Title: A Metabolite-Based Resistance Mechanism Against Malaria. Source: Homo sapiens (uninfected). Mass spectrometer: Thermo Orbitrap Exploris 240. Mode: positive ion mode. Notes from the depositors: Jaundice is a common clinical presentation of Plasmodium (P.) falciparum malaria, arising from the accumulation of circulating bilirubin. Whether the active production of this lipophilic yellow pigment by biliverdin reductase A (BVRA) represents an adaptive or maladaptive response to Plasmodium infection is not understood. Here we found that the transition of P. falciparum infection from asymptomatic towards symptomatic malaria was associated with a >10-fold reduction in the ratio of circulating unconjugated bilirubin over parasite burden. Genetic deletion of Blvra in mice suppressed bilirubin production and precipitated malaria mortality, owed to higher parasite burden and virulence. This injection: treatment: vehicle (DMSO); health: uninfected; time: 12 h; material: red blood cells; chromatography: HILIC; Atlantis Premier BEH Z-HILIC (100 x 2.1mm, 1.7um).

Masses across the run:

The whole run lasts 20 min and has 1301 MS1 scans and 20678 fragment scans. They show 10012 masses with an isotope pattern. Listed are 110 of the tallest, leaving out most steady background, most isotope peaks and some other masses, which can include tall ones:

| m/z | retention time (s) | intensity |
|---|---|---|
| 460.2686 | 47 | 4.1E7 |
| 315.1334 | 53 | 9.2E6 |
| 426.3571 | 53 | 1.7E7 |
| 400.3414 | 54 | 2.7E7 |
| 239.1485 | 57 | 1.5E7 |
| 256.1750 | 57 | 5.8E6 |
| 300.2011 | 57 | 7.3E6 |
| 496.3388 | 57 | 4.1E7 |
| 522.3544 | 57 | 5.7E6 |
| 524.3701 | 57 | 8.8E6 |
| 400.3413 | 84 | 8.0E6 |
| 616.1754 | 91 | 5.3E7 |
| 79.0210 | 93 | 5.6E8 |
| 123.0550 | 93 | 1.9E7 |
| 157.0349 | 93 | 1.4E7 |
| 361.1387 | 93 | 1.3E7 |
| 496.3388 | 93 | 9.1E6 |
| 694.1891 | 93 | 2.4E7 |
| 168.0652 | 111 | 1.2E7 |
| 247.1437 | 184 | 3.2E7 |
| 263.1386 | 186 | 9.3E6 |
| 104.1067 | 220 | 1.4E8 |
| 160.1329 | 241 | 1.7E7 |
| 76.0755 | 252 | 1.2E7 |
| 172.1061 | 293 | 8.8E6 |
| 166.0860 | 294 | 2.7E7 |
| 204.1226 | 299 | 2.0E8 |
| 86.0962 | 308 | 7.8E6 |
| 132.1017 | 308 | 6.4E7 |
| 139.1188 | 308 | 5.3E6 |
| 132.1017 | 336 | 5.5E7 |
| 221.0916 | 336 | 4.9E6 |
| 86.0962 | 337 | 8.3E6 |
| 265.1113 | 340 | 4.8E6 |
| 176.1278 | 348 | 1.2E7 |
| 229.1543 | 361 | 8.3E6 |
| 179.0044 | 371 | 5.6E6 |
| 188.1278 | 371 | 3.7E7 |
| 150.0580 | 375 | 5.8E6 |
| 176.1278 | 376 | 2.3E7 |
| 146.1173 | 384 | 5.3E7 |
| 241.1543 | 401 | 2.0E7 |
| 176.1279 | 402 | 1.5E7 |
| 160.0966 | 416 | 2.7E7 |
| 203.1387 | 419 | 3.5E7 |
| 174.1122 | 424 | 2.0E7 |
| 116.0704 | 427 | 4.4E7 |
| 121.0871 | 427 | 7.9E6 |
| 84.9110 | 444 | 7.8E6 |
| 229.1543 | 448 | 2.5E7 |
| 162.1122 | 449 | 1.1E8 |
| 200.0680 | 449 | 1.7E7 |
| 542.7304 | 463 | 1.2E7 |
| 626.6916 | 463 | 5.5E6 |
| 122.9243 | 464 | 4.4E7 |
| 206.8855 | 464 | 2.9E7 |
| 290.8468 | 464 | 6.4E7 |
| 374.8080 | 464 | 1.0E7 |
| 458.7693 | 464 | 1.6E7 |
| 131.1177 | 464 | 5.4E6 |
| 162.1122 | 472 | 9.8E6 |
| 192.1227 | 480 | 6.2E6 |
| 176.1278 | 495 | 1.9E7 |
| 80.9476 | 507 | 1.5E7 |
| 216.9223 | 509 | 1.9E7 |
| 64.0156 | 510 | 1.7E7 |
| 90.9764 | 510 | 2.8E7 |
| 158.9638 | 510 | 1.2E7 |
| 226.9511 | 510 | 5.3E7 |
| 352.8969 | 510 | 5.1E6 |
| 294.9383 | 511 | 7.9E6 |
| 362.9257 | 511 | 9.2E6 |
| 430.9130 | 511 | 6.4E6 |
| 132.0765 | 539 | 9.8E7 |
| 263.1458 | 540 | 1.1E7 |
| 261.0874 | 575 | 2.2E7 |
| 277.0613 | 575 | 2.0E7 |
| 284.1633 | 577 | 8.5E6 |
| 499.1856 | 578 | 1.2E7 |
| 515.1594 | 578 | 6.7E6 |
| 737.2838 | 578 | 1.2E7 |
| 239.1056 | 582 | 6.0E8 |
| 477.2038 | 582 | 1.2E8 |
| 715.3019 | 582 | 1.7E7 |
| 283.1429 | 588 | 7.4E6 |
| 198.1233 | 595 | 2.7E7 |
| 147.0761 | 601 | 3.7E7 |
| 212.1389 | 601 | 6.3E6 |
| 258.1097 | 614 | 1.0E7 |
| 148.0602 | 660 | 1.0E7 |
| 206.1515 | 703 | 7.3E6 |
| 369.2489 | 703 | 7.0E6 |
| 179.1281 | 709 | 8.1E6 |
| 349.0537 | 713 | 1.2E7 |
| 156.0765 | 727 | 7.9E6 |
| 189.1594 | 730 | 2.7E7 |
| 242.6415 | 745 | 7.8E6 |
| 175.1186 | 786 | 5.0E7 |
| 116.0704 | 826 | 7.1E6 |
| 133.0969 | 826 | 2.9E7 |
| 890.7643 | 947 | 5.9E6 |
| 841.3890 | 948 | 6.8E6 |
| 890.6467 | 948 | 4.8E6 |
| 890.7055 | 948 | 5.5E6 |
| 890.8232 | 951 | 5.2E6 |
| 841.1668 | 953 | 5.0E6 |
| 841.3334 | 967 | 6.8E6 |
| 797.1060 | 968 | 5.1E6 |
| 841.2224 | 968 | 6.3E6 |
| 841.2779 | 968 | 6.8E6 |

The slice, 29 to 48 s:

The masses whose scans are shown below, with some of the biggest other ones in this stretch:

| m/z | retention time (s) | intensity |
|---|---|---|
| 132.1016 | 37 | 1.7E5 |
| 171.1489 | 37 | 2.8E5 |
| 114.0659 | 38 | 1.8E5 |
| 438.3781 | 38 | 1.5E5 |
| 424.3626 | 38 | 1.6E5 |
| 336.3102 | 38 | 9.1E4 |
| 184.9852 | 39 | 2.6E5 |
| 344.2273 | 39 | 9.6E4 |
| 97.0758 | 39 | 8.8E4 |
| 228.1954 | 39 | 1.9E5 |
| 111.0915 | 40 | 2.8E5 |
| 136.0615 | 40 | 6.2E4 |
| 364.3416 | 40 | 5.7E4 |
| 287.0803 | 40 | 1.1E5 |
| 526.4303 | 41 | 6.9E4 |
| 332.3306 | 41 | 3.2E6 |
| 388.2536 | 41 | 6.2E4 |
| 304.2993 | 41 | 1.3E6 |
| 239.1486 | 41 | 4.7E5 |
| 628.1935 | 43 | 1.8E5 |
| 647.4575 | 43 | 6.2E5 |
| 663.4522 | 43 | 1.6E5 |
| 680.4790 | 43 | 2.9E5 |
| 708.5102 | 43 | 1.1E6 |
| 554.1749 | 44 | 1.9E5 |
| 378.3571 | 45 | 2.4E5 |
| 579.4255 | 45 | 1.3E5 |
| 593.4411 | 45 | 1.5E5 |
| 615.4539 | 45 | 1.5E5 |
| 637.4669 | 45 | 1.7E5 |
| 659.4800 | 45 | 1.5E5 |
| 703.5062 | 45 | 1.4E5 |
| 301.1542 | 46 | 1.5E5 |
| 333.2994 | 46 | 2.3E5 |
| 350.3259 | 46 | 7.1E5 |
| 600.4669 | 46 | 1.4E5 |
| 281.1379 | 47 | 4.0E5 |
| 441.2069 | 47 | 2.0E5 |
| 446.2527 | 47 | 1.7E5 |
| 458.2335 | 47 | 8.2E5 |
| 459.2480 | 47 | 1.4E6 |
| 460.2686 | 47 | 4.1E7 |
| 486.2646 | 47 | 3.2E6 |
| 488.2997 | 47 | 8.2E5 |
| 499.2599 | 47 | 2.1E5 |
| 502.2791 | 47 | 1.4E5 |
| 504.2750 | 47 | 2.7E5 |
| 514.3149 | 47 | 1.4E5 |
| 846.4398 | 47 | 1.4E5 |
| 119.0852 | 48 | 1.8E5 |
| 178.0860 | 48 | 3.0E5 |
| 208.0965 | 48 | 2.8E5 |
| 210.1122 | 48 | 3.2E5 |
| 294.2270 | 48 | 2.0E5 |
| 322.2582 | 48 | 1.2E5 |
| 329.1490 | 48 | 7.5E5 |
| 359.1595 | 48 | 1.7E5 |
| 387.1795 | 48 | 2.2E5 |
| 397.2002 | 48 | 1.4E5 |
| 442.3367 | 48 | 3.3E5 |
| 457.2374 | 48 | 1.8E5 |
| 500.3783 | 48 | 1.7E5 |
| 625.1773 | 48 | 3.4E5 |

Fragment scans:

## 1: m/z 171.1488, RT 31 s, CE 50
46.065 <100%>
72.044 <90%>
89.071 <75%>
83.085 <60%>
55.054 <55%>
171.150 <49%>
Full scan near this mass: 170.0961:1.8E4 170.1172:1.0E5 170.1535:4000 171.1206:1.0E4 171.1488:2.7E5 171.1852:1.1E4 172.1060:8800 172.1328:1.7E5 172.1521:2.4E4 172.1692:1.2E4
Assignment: 3-Cyclohexyl-1,1-dimethylurea, CN(C)C(=O)NC1CCCCC1; C9H18N2O, [M+H]+. No standard was run. Likely class: Organic carbonic acids and derivatives.
Peak assignments:
- 46.065 C2H8N+
- 55.054 C4H7+
- 72.044 C3H6NO+
- 83.085 C6H11+
- 89.071 C3H9N2O+
- 171.150 precursor
Ranked candidates for C9H18N2O [M+H]+:
- 3-Cyclohexyl-1,1-dimethylurea, CN(C)C(=O)NC1CCCCC1 (92%)
- not listed (8%)

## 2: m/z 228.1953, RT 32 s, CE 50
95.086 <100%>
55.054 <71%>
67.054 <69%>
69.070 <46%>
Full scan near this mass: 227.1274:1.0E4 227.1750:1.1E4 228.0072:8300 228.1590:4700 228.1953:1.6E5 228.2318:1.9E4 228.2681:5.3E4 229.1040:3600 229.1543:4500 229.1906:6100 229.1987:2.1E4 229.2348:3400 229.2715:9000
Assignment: Ion formula C13H26NO2+; adduct and structure open.
Peak assignments:
- 55.054 C4H7+
- 67.054 C5H7+
- 69.070 C5H9+
- 95.086 C7H11+

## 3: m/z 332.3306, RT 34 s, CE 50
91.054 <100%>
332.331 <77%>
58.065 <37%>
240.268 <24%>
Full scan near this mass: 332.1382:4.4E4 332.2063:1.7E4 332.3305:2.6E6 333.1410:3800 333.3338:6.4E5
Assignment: Benzyl-dimethyl-tetradecylammonium, CCCCCCCCCCCCCC[N+](C)(C)Cc1ccccc1 or a close isomer (C23H42N, [M]+). Likely class: Benzene and substituted derivatives.
Peak assignments:
- 58.065 C3H8N+
- 91.054 C7H7+
- 240.268 C16H34N+
- 332.331 precursor

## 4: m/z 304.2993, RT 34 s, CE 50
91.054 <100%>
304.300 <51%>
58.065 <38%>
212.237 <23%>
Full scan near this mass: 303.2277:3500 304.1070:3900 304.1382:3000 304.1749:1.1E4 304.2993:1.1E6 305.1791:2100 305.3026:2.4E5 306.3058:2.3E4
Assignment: Ion formula C21H38N+; adduct and structure open.
Peak assignments:
- 58.065 C3H8N+
- 91.054 C7H7+
- 212.237 C14H30N+
- 304.300 precursor

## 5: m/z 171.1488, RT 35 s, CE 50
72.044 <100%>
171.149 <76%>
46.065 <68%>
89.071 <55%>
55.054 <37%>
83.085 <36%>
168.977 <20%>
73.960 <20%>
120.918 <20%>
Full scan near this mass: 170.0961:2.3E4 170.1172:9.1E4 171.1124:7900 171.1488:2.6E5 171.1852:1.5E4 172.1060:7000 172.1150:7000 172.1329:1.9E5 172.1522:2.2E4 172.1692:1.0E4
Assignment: 3-Cyclohexyl-1,1-dimethylurea, CN(C)C(=O)NC1CCCCC1; C9H18N2O, [M+H]+. No standard was run. Likely class: Organic carbonic acids and derivatives.
Peak assignments:
- 46.065 C2H8N+
- 55.054 C4H7+
- 72.044 C3H6NO+
- 83.085 C6H11+
- 89.071 C3H9N2O+
- 171.149 precursor
Ranked candidates for C9H18N2O [M+H]+:
- 3-Cyclohexyl-1,1-dimethylurea, CN(C)C(=O)NC1CCCCC1 (91%)
- not listed (9%)

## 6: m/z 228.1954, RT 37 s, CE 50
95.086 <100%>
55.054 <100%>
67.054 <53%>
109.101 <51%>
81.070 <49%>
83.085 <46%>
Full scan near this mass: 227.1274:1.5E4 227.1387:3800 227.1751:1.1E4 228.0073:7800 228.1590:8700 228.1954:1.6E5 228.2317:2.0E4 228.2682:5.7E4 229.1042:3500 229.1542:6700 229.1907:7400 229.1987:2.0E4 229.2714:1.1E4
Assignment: Ion formula C13H26NO2+; adduct and structure open.
Peak assignments:
- 55.054 C4H7+
- 67.054 C5H7+
- 81.070 C6H9+
- 83.085 C6H11+
- 95.086 C7H11+
- 109.101 C8H13+

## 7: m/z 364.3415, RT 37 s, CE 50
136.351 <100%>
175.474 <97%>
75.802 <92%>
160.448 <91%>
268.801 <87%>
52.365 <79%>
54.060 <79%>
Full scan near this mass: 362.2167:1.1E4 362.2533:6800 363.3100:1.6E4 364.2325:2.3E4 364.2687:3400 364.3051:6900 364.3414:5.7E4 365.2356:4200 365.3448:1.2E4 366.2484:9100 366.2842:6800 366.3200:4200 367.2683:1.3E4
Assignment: Ion formula C20H46NO4+; adduct and structure open. A better scan would help confirm this. Some main peaks are unassigned, so the spectrum may be mixed.

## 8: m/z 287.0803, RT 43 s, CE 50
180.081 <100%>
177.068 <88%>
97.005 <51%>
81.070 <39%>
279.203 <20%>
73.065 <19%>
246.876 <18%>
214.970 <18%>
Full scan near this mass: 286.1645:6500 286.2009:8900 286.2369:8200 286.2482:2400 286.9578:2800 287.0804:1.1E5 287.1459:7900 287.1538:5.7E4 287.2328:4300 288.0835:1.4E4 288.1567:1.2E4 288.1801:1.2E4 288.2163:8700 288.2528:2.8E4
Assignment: Likely formula C9H20O6P2 ([M+H]+, ion C9H21O6P2+).
Peak assignments:
- 73.065 C4H9O+
- 81.070 C6H9+
- 97.005 CH6O3P+
- 177.068 C7H14O3P+
Ranked candidates for C9H20O6P2 [M+H]+:
- CCC1(COP(C)(=O)OC)COP(C)(=O)OC1 (39%)
- not listed (61%)

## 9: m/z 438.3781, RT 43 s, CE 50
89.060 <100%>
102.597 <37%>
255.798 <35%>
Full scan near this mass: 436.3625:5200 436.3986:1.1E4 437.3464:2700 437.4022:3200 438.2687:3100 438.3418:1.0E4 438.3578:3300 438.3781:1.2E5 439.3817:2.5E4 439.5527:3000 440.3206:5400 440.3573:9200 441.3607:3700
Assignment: Likely formula C23H48O6 ([M+NH4]+, ion C23H52NO6+). Likely class: Organooxygen compounds. A better scan would help confirm this.

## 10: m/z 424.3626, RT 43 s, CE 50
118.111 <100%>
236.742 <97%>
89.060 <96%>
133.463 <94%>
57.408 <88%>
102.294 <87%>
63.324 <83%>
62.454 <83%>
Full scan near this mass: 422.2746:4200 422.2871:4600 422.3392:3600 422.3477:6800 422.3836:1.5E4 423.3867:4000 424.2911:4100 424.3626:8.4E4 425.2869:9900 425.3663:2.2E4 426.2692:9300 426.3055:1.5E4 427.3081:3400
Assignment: Tentative composition C22H50NO6+. A better scan would help confirm this. Some main peaks are unassigned, so the spectrum may be mixed.

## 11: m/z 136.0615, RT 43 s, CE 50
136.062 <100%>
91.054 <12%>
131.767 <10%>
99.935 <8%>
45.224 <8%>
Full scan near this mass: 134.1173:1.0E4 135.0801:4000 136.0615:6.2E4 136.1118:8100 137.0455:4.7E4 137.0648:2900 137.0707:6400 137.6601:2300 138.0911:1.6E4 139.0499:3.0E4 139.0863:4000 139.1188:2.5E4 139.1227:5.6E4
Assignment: Ion formula C5H6N5+; adduct and structure open. A better scan would help confirm this.

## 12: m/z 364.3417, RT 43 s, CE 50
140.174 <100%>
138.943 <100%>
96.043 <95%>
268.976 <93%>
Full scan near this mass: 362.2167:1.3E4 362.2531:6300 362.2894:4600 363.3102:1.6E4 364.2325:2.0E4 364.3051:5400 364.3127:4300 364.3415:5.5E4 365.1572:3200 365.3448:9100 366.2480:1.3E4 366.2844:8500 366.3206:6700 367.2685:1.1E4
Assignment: Ion formula C20H46NO4+; adduct and structure open. A better scan would help confirm this. Some main peaks are unassigned, so the spectrum may be mixed.

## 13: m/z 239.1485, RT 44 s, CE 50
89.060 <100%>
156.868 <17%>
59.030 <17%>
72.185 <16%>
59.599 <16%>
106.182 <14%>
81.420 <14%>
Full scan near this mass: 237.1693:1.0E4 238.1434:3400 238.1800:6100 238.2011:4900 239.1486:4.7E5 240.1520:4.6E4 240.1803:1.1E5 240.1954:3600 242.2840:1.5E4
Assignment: Tentatively pentaethylene glycol, OCCOCCOCCOCCOCCO (C10H22O6, [M+H]+).
Peak assignments:
- 89.060 C4H9O2+
Ranked candidates for C10H22O6 [M+H]+:
- pentaethylene glycol, OCCOCCOCCOCCOCCO (52%)
- not listed (48%)

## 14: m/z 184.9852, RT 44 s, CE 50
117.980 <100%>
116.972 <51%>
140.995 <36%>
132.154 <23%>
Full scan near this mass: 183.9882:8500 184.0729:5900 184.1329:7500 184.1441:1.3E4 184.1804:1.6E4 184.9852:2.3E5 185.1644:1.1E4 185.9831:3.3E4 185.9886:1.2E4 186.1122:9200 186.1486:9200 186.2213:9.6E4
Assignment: Likely inorganic or metal-containing ion.

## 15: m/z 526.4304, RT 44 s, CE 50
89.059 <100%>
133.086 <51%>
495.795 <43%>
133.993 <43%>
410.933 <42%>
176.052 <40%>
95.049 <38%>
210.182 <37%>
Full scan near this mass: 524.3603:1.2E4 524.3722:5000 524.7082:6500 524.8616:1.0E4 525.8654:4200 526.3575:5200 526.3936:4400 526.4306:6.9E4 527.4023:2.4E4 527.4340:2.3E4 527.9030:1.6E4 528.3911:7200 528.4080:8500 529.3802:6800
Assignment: Ion formula C27H60NO8+; adduct and structure open. A better scan would help confirm this.

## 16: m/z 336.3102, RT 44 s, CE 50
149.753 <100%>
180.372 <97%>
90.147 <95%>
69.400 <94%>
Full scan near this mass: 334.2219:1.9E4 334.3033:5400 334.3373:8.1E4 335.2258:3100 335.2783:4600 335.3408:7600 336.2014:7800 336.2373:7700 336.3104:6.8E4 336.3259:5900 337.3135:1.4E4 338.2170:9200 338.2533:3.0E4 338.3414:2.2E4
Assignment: Ion formula C18H42NO4+; adduct and structure open. A better scan would help confirm this. Some main peaks are unassigned, so the spectrum may be mixed.

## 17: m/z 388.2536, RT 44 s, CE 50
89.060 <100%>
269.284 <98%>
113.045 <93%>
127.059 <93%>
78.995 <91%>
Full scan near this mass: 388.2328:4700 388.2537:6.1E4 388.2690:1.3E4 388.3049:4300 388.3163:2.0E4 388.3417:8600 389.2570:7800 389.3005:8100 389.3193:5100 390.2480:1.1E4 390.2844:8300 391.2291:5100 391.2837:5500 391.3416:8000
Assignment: [M+NH4]+ of C16H34O9, probably Octaethylene glycol, OCCOCCOCCOCCOCCOCCOCCOCCO.

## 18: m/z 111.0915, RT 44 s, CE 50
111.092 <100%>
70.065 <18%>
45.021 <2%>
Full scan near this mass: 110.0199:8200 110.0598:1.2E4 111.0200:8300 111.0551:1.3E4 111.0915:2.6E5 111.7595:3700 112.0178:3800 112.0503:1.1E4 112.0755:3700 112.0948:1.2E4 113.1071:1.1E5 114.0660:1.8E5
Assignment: Ion formula C6H11N2+; adduct and structure open. A better scan would help confirm this.
Peak assignments:
- 70.065 C4H8N+
- 111.092 precursor

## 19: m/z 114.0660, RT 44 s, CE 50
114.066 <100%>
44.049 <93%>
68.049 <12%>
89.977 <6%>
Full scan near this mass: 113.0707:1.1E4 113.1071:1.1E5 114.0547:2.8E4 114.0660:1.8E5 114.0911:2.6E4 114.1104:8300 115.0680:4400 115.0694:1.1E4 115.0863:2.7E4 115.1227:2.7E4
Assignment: Likely formula C4H7N3O ([M+H]+, ion C4H8N3O+).
Peak assignments:
- 44.049 C2H6N+
- 114.066 precursor
Ranked candidates for C4H7N3O [M+H]+:
- Creatinine, CN1CC(=O)NC1=N (37%)
- not listed (63%)

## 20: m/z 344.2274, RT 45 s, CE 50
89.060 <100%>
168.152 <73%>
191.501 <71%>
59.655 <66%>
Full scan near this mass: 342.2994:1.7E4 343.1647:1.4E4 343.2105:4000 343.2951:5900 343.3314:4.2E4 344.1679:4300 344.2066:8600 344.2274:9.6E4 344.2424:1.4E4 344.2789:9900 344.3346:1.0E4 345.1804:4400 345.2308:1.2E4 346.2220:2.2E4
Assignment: Tentative composition C14H34NO8+. A better scan would help confirm this.

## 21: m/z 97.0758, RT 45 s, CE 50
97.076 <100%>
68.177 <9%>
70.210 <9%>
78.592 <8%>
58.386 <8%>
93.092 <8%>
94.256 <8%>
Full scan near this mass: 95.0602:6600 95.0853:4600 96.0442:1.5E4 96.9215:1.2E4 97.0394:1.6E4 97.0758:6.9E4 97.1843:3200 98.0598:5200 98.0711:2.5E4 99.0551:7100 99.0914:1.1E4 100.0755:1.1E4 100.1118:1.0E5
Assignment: Ion formula C5H9N2+; adduct and structure open. A better scan would help confirm this.

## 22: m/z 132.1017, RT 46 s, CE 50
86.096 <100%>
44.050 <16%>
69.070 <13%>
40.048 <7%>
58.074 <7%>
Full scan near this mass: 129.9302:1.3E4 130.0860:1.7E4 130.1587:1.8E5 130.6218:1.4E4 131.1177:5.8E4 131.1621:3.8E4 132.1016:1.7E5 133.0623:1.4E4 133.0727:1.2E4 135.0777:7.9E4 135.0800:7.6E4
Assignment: Likely formula C6H13NO2 ([M+H]+, ion C6H14NO2+).
Peak assignments:
- 44.050 C2H6N+
- 69.070 C5H9+
- 86.096 C5H12N+
Ranked candidates for C6H13NO2 [M+H]+:
- Leucine, CC(C)CC(N)C(=O)O (34%)
- Isoleucine, CCC(C)C(N)C(=O)O (8%)
- not listed (58%)

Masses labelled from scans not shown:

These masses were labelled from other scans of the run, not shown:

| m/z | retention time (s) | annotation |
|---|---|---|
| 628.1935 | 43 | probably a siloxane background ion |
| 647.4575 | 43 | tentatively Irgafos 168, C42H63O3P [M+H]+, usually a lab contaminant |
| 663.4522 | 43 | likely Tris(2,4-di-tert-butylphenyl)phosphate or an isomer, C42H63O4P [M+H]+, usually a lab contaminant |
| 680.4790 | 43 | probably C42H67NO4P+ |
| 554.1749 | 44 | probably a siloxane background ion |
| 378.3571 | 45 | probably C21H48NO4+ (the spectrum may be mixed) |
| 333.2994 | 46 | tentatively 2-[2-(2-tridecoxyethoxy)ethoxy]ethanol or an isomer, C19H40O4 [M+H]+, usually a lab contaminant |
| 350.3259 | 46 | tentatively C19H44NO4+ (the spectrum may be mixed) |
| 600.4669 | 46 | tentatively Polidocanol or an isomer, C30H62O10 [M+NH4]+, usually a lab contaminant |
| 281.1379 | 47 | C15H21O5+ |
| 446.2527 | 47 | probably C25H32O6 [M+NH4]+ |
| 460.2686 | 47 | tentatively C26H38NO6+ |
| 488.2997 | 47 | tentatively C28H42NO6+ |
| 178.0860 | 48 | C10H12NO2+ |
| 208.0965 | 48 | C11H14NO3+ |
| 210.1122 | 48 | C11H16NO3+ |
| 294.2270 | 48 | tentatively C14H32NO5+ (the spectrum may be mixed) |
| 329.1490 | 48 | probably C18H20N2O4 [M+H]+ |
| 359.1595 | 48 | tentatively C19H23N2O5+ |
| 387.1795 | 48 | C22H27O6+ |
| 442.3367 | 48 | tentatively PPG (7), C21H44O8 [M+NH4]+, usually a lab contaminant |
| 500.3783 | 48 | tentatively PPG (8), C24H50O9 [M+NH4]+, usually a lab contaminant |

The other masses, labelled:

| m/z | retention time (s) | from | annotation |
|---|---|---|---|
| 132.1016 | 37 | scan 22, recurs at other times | probably C6H13NO2 [M+H]+ (perhaps background, or a peak's tail) |
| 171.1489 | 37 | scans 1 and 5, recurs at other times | 3-Cyclohexyl-1,1-dimethylurea, C9H18N2O [M+H]+ (perhaps background, or a peak's tail) |
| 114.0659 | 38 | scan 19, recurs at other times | probably C4H7N3O [M+H]+ (perhaps background, or a peak's tail) |
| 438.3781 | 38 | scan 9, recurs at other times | probably C23H48O6 [M+NH4]+ (perhaps background, or a peak's tail) |
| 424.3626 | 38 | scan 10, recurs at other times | tentatively C22H50NO6+ (the spectrum may be mixed) (perhaps background, or a peak's tail) |
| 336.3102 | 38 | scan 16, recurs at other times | probably C18H42NO4+ (the spectrum may be mixed) (perhaps background, or a peak's tail) |
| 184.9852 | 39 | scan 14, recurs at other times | probably an inorganic or metal-containing ion (perhaps background, or a peak's tail) |
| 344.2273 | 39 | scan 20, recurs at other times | tentatively C14H34NO8+ (perhaps background, or a peak's tail) |
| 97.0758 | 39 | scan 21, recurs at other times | probably C5H9N2+ (perhaps background, or a peak's tail) |
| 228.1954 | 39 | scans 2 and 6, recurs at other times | C13H26NO2+ (perhaps background, or a peak's tail) |
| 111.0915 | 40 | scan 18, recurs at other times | probably C6H11N2+ (perhaps background, or a peak's tail) |
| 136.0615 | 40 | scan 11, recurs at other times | probably C5H6N5+ (perhaps background, or a peak's tail) |
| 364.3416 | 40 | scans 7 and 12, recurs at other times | probably C20H46NO4+ (the spectrum may be mixed) (perhaps background, or a peak's tail) |
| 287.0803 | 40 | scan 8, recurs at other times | probably C9H20O6P2 [M+H]+ (perhaps background, or a peak's tail) |
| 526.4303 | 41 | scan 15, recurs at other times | probably C27H60NO8+ (perhaps background, or a peak's tail) |
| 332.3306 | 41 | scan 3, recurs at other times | Benzyl-dimethyl-tetradecylammonium or an isomer, C23H42N [M]+, usually a lab contaminant (perhaps background, or a peak's tail) |
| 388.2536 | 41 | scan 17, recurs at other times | likely Octaethylene glycol, C16H34O9 [M+NH4]+, usually a lab contaminant (perhaps background, or a peak's tail) |
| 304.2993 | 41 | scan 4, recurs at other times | C21H38N+ (perhaps background, or a peak's tail) |
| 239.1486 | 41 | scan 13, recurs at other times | tentatively pentaethylene glycol, C10H22O6 [M+H]+, usually a lab contaminant (perhaps background, or a peak's tail) |
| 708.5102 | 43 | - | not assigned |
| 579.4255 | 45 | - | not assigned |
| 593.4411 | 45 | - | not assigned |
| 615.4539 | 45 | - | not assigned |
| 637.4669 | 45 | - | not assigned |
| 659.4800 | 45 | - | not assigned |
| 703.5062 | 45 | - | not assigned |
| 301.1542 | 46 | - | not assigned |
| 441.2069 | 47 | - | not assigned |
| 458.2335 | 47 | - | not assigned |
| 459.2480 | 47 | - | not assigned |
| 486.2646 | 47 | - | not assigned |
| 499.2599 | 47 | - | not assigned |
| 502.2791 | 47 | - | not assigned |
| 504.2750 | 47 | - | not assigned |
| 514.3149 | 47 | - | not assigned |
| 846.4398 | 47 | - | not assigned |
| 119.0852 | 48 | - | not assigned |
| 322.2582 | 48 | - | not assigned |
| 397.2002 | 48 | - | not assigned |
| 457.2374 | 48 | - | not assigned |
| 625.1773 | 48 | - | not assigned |